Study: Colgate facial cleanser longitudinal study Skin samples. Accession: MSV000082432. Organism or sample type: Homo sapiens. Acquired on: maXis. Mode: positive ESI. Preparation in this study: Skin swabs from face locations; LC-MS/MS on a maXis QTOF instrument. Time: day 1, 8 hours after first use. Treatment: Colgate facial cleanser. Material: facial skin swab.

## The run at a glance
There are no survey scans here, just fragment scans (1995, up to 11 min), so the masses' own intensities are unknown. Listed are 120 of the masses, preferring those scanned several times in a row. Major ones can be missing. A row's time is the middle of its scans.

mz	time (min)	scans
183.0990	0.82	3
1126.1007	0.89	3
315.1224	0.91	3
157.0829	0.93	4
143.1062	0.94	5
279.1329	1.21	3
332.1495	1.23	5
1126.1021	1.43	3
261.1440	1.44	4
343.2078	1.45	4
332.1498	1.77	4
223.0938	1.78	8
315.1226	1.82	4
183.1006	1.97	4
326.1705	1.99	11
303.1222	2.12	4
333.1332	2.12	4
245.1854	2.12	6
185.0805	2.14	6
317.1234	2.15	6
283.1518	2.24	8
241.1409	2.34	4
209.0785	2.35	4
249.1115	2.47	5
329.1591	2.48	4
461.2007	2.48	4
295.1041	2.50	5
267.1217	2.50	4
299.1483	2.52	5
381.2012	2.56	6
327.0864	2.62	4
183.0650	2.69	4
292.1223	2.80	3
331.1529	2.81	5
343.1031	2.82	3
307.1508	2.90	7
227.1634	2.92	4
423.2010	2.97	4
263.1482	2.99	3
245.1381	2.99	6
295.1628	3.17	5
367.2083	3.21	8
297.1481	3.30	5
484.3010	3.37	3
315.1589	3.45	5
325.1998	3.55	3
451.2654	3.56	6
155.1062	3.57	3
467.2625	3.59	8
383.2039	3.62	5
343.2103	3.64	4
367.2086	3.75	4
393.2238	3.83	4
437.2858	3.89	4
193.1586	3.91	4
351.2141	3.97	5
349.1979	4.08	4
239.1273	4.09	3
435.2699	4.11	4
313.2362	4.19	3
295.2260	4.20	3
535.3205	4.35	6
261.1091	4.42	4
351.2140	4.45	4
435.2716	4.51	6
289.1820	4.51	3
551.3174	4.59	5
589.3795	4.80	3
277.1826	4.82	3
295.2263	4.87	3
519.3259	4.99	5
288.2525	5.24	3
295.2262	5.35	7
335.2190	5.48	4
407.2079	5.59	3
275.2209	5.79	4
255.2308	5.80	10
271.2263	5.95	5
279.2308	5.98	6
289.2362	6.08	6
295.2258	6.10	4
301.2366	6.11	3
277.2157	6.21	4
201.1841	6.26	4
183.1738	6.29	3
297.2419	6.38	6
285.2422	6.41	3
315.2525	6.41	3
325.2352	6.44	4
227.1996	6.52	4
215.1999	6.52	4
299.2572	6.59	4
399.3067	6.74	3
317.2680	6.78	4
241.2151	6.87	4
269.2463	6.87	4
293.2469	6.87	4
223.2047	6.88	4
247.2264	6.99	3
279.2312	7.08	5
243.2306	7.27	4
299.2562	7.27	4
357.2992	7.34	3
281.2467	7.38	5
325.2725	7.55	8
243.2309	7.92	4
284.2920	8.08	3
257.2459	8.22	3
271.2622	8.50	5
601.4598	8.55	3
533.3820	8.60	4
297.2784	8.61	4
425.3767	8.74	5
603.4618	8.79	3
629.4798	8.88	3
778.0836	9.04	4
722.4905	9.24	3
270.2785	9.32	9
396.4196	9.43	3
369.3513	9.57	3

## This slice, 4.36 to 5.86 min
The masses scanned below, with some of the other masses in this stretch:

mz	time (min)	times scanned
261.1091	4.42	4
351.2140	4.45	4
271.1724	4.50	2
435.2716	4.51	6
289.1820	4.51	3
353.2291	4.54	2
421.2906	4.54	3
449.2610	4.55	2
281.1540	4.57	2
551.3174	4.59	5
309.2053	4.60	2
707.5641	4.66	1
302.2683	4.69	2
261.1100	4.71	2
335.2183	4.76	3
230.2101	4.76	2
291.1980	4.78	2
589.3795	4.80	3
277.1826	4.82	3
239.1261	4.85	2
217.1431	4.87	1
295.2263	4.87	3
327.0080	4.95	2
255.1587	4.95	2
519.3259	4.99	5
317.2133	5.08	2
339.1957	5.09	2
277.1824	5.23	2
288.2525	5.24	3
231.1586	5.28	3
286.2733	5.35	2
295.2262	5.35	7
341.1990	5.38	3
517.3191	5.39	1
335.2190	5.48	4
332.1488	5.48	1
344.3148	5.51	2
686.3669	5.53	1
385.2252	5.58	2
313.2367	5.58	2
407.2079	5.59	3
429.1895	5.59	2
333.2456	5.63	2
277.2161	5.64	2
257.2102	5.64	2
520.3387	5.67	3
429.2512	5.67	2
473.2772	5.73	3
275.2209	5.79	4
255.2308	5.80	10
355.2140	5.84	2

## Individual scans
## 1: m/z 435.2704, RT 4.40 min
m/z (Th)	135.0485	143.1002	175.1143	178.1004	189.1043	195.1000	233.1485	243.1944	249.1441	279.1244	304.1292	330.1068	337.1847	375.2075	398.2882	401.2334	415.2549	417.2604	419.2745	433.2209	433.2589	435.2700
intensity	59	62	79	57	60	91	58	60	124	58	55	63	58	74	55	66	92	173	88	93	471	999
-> Best ion formula, uncertain: C25H39O6+. This scan alone may not settle the call.

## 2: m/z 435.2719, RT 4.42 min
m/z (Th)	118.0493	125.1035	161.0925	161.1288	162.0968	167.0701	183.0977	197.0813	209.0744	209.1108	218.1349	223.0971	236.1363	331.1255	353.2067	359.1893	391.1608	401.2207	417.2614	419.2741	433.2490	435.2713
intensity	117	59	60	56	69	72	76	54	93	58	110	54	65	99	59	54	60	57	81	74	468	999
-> Best ion formula, uncertain: C25H39O6+. This scan alone may not settle the call.

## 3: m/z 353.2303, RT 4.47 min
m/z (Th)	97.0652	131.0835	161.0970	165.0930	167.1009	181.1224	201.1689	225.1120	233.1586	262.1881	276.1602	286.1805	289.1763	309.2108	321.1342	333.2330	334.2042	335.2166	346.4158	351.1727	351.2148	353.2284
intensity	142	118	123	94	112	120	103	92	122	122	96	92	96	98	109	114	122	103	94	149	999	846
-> Best ion formula, uncertain: C20H33O5+. This spectrum alone may not be enough to confirm it.

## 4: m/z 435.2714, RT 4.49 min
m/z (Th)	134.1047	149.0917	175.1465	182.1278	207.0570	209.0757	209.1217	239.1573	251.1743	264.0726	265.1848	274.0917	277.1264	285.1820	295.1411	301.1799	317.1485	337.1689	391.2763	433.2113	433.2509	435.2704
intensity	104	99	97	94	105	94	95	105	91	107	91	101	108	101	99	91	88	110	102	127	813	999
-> Best ion formula, uncertain: C25H39O6+. This scan alone may not settle the call. Much of the strong signal is not assigned to this ion.

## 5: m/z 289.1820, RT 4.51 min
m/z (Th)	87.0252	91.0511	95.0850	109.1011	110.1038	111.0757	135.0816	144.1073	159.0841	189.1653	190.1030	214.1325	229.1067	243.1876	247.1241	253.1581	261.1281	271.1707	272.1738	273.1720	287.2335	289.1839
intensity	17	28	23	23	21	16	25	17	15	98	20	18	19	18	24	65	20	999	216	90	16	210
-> Best ion formula, uncertain: C15H29O3S+. This scan alone may not settle the call.
Candidates for C15H28O3S [M+H]+, with the chance of each:
  CCCCCCCC1(O)CC2CCCC(C1)S2(=O)=O, p=0.13
  CCCCCCCCC1(O)CC2CCC(C1)S2(=O)=O, p=0.10
  CC(C)CSCC(O)C1CCOC2(CCOCC2)C1, p=0.03
  none of these, p=0.74
Peak assignments:
  m/z 189.1653 C11H25S+
  m/z 271.1707 C15H27O2S+
  m/z 289.1839 precursor

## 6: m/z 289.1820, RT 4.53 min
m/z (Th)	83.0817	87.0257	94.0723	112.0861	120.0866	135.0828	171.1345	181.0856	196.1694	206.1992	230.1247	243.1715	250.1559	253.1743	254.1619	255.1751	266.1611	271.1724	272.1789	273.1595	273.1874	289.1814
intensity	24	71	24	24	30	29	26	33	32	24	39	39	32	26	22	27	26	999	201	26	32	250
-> Best ion formula, uncertain: C15H29O3S+.
Candidates for C15H28O3S [M+H]+, with the chance of each:
  CC1(C)CCCS2(C)C1CCC(C)(O)C2CC(=O)O, p=0.04
  CCCCCCCCC1(O)CC2CCC(C1)S2(=O)=O, p=0.03
  (2-hydroxy-3-octylsulfanylpropyl) 2-methylprop-2-enoate, C=C(C)C(=O)OCC(O)CSCCCCCCCC, p=0.03
  none of these, p=0.90
Peak assignments:
  m/z 87.0257 C4H7S+
  m/z 271.1724 C15H27O2S+
  m/z 289.1814 precursor

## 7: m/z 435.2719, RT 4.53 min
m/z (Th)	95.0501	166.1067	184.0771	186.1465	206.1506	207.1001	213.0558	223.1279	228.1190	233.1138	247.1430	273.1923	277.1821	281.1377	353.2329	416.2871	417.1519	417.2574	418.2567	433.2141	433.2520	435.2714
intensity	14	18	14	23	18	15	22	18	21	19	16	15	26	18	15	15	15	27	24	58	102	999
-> Best ion formula, uncertain: C25H39O6+. This scan alone may not settle the call.

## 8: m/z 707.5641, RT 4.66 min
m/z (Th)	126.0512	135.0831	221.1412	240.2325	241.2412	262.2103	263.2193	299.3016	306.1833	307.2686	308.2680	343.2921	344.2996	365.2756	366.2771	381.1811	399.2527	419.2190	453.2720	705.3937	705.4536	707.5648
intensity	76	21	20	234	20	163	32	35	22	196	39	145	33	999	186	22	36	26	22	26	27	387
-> Ion formula C38H76N4NaO6+; adduct and structure open.
Peak assignments:
  m/z 240.2325 C15H30NO+
  m/z 262.2103 C12H28N3O3+
  m/z 307.2686 C14H35N4O3+
  m/z 707.5648 precursor

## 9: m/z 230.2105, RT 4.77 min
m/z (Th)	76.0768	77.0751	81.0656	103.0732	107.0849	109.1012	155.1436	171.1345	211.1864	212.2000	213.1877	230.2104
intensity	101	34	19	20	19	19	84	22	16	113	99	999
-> Likely formula C13H27NO2 ([M+H]+, ion C13H28NO2+).
Candidates for C13H27NO2 [M+H]+, with the chance of each:
  N-(2-hydroxypropyl)decanamide, CCCCCCCCCC(=O)NCC(C)O, p=0.51
  none of these, p=0.49
Peak assignments:
  m/z 76.0768 C3H10NO+
  m/z 107.0849 C8H11+
  m/z 109.1012 C8H13+
  m/z 155.1436 C10H19O+
  m/z 212.2000 C13H26NO+
  m/z 230.2104 precursor

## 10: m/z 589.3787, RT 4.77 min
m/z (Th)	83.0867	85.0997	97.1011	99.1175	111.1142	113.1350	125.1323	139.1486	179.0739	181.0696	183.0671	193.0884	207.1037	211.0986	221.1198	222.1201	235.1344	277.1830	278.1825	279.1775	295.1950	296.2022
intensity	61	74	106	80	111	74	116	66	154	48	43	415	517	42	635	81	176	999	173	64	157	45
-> Ion formula C28H61O8S2+; adduct and structure open.
Peak assignments:
  m/z 83.0867 C6H11+
  m/z 85.0997 C6H13+
  m/z 97.1011 C7H13+
  m/z 99.1175 C7H15+
  m/z 125.1323 C9H17+
  m/z 139.1486 C10H19+
  m/z 179.0739 C7H15O3S+
  m/z 181.0696 C6H13O6+
  m/z 183.0671 C6H15O4S+
  m/z 193.0884 C8H17O3S+
  m/z 207.1037 C9H19O3S+
  m/z 211.0986 C8H19O4S+
  m/z 221.1198 C10H21O3S+
  m/z 277.1830 C14H29O3S+
  m/z 295.1950 C14H31O4S+

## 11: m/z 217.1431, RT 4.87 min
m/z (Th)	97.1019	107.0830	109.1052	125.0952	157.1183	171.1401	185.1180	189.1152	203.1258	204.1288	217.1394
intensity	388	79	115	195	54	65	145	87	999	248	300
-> Likely formula C11H20O4 ([M+H]+, ion C11H21O4+).
Candidates for C11H20O4 [M+H]+, with the chance of each:
  Dimethyl azelate, COC(=O)CCCCCCCC(=O)OC, p=0.41
  Undecanedioic acid, O=C(O)CCCCCCCCCC(=O)O, p=0.06
  10-Methoxy-10-oxodecanoic acid, COC(=O)CCCCCCCCC(=O)O, p=0.04
  none of these, p=0.49
Peak assignments:
  m/z 97.1019 C7H13+
  m/z 125.0952 C8H13O+
  m/z 185.1180 C10H17O3+
  m/z 203.1258 C10H19O4+

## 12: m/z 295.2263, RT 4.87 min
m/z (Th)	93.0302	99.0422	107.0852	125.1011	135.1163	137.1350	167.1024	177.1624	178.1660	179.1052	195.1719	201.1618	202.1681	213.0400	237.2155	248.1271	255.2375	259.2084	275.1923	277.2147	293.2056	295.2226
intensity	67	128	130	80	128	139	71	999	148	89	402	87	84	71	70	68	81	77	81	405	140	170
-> Ion formula C18H31O3+; adduct and structure open.
Peak assignments:
  m/z 107.0852 C8H11+
  m/z 135.1163 C10H15+
  m/z 177.1624 C13H21+
  m/z 179.1052 C11H15O2+
  m/z 201.1618 C15H21+
  m/z 277.2147 C18H29O2+

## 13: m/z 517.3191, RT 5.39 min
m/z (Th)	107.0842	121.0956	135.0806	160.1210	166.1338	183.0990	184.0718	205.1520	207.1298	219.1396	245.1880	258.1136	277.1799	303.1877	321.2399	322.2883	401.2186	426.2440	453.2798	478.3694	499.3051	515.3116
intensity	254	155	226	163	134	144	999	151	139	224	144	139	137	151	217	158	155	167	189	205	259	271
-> By mass alone: 121.0956 C4H13N2O2+. No confident formula. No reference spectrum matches.

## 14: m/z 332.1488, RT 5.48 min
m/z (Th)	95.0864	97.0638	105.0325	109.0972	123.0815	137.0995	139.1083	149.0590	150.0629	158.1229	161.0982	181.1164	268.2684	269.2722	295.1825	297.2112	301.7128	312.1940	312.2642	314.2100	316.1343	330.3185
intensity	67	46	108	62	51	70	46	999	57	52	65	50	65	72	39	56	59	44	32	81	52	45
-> Ion formula C18H22NO5+; adduct and structure open.
Peak assignments:
  m/z 95.0864 C7H11+
  m/z 97.0638 C6H9O+
  m/z 105.0325 C7H5O+
  m/z 123.0815 C8H11O+
  m/z 149.0590 C9H9O2+

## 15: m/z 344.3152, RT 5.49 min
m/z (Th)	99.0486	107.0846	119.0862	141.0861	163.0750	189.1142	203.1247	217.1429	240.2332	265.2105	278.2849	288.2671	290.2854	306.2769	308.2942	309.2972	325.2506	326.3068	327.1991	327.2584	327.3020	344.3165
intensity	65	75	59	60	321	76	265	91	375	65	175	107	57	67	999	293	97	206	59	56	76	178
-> Likely formula C20H41NO3 ([M+H]+, ion C20H42NO3+).
Peak assignments:
  m/z 107.0846 C8H11+
  m/z 119.0862 C9H11+
  m/z 240.2332 C15H30NO+
  m/z 278.2849 C19H36N+
  m/z 290.2854 C20H36N+
  m/z 308.2942 C20H38NO+
  m/z 326.3068 C20H40NO2+
  m/z 344.3165 precursor

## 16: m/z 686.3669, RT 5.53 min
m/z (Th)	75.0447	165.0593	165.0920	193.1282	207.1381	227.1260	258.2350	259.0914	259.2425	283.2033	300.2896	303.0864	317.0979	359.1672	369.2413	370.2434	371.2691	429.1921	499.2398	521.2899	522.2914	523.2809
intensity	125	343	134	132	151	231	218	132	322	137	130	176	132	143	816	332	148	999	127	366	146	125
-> By mass alone: 165.0920 C10H13O2+, 75.0447 C3H7O2+. No confident formula. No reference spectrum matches.

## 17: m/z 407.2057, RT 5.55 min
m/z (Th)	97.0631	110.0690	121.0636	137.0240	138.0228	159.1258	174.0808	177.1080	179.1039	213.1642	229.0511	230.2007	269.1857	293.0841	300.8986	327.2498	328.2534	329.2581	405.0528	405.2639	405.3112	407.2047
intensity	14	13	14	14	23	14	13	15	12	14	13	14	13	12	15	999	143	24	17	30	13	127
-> Likely formula C17H36O7S ([M+Na]+, ion C17H36NaO7S+).
Candidates for C17H36O7S [M+Na]+, with the chance of each:
  2-[2-(2-undecoxyethoxy)ethoxy]ethyl hydrogen sulfate, CCCCCCCCCCCOCCOCCOCCOS(=O)(=O)O, p=0.46
  none of these, p=0.54
Peak assignments:
  m/z 327.2498 C17H36NaO4+
  m/z 407.2047 precursor

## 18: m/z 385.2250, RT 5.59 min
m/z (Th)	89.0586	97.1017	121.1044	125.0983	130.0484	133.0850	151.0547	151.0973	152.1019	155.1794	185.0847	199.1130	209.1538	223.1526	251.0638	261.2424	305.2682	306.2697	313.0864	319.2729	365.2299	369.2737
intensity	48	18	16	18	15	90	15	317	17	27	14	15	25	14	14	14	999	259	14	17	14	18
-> Comes out with scan 17, and together they fit one molecule, C17H36O7S, as [M+Na]+ there and [M+H]+ here. [M+H]+ of C17H36O7S; a weak lead is 2-[2-(2-undecoxyethoxy)ethoxy]ethyl hydrogen sulfate, CCCCCCCCCCCOCCOCCOCCOS(=O)(=O)O or something close to it.
Peak assignments:
  m/z 89.0586 C4H9O2+
  m/z 133.0850 C6H13O3+
  m/z 151.0973 C6H15O4+
  m/z 305.2682 C17H37O4+

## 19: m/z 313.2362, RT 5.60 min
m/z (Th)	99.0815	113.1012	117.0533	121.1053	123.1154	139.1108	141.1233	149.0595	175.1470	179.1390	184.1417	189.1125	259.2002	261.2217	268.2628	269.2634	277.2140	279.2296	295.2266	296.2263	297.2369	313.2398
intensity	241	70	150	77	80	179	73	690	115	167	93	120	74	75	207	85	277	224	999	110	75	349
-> Likely formula C18H32O4 ([M+H]+, ion C18H33O4+).
Peak assignments:
  m/z 99.0815 C6H11O+
  m/z 117.0533 C5H9O3+
  m/z 123.1154 C9H15+
  m/z 139.1108 C9H15O+
  m/z 149.0595 C9H9O2+
  m/z 189.1125 C9H17O4+
  m/z 277.2140 C18H29O2+
  m/z 295.2266 C18H31O3+
  m/z 313.2398 precursor

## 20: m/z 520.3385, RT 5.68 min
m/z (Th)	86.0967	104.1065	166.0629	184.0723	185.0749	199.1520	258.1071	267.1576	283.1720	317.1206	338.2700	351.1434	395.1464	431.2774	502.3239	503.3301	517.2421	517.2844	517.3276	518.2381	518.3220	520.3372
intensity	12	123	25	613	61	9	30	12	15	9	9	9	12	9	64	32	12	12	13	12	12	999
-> LPC 18:2, C26H50NO7P, [M+H]+; lysophosphatidylcholine by its class-specific fragments.
Peak assignments:
  m/z 104.1065 C5H14NO+
  m/z 166.0629 C5H13NO3P+
  m/z 184.0723 C5H15NO4P+
  m/z 520.3372 precursor

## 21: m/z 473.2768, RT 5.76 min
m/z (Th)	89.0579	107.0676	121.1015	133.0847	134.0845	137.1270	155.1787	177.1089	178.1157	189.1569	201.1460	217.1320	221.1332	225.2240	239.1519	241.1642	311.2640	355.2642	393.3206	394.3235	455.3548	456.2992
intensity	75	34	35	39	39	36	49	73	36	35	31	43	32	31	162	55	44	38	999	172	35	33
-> Ion formula C21H45O9S+; adduct and structure open. This ion alone may not settle the call.
Peak assignments:
  m/z 155.1787 C11H23+
  m/z 393.3206 C21H45O6+

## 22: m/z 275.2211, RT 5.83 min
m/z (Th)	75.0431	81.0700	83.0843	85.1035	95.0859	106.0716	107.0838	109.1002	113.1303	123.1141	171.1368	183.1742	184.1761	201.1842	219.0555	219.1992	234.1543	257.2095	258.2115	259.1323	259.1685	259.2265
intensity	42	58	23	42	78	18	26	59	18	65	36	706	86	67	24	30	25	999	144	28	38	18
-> Lipid MG 12:0 (C15H30O4, [M+H]+); chains and positions are not fixed.
Peak assignments:
  m/z 75.0431 C3H7O2+
  m/z 81.0700 C6H9+
  m/z 95.0859 C7H11+
  m/z 109.1002 C8H13+
  m/z 183.1742 C12H23O+
  m/z 201.1842 C12H25O2+
  m/z 257.2095 C15H29O3+

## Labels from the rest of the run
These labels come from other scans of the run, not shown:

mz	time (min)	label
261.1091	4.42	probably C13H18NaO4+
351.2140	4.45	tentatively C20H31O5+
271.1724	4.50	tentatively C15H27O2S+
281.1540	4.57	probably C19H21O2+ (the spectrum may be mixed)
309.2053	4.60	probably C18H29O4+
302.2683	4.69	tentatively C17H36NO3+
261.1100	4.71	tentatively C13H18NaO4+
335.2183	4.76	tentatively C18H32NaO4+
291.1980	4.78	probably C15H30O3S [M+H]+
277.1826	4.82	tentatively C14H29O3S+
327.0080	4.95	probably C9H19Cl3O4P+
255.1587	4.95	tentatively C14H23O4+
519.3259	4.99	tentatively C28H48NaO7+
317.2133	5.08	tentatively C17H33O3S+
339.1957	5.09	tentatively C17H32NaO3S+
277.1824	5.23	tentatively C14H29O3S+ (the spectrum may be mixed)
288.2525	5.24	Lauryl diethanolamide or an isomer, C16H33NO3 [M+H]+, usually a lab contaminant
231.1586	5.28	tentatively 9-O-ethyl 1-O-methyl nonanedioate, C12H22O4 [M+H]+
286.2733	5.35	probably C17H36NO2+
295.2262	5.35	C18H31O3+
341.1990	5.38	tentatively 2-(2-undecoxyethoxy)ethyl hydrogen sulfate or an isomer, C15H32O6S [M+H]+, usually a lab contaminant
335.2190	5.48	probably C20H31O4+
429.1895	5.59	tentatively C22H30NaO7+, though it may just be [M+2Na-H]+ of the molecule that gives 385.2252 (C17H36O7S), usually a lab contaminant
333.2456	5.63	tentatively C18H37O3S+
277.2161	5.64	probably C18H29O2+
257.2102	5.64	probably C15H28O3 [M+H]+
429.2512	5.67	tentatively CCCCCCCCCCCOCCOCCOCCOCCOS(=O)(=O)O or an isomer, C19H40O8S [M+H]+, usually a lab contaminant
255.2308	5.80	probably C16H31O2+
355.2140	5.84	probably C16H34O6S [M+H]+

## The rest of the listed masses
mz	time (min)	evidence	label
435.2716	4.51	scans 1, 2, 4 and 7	tentatively C25H39O6+
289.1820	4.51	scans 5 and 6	tentatively C15H29O3S+
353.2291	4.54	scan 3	tentatively C20H33O5+
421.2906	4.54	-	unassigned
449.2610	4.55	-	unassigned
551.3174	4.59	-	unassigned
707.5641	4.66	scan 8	C38H76N4NaO6+
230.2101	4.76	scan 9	probably C13H27NO2 [M+H]+
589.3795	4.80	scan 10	C28H61O8S2+
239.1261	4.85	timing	probably [M+Na]+ of the molecule that gives 217.1431 (C11H20O4)
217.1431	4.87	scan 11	probably C11H20O4 [M+H]+
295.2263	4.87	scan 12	C18H31O3+
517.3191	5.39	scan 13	unassigned
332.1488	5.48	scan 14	C18H22NO5+
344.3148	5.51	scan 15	probably C20H41NO3 [M+H]+
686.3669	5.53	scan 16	unassigned
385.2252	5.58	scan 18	tentatively 2-[2-(2-undecoxyethoxy)ethoxy]ethyl hydrogen sulfate or an isomer, C17H36O7S [M+H]+, usually a lab contaminant
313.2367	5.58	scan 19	probably C18H32O4 [M+H]+
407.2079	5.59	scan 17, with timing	probably [M+Na]+ of the molecule that gives 385.2252 (C17H36O7S), usually a lab contaminant
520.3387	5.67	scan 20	LPC 18:2, C26H50NO7P [M+H]+
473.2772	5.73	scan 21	probably C21H45O9S+, in a PEG-type series, so probably a contaminant
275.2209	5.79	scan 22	MG 12:0, C15H30O4 [M+H]+

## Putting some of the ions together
- At 4.87 min, 2 masses probably come from one molecule, C11H20O4: 217.1431 [M+H]+ and 239.1261 [M+Na]+.
- At 5.58 min, 2 masses probably come from one molecule, tentatively 2-[2-(2-undecoxyethoxy)ethoxy]ethyl hydrogen sulfate or an isomer (C17H36O7S), usually a lab contaminant: 385.2252 [M+H]+ and 407.2079 [M+Na]+.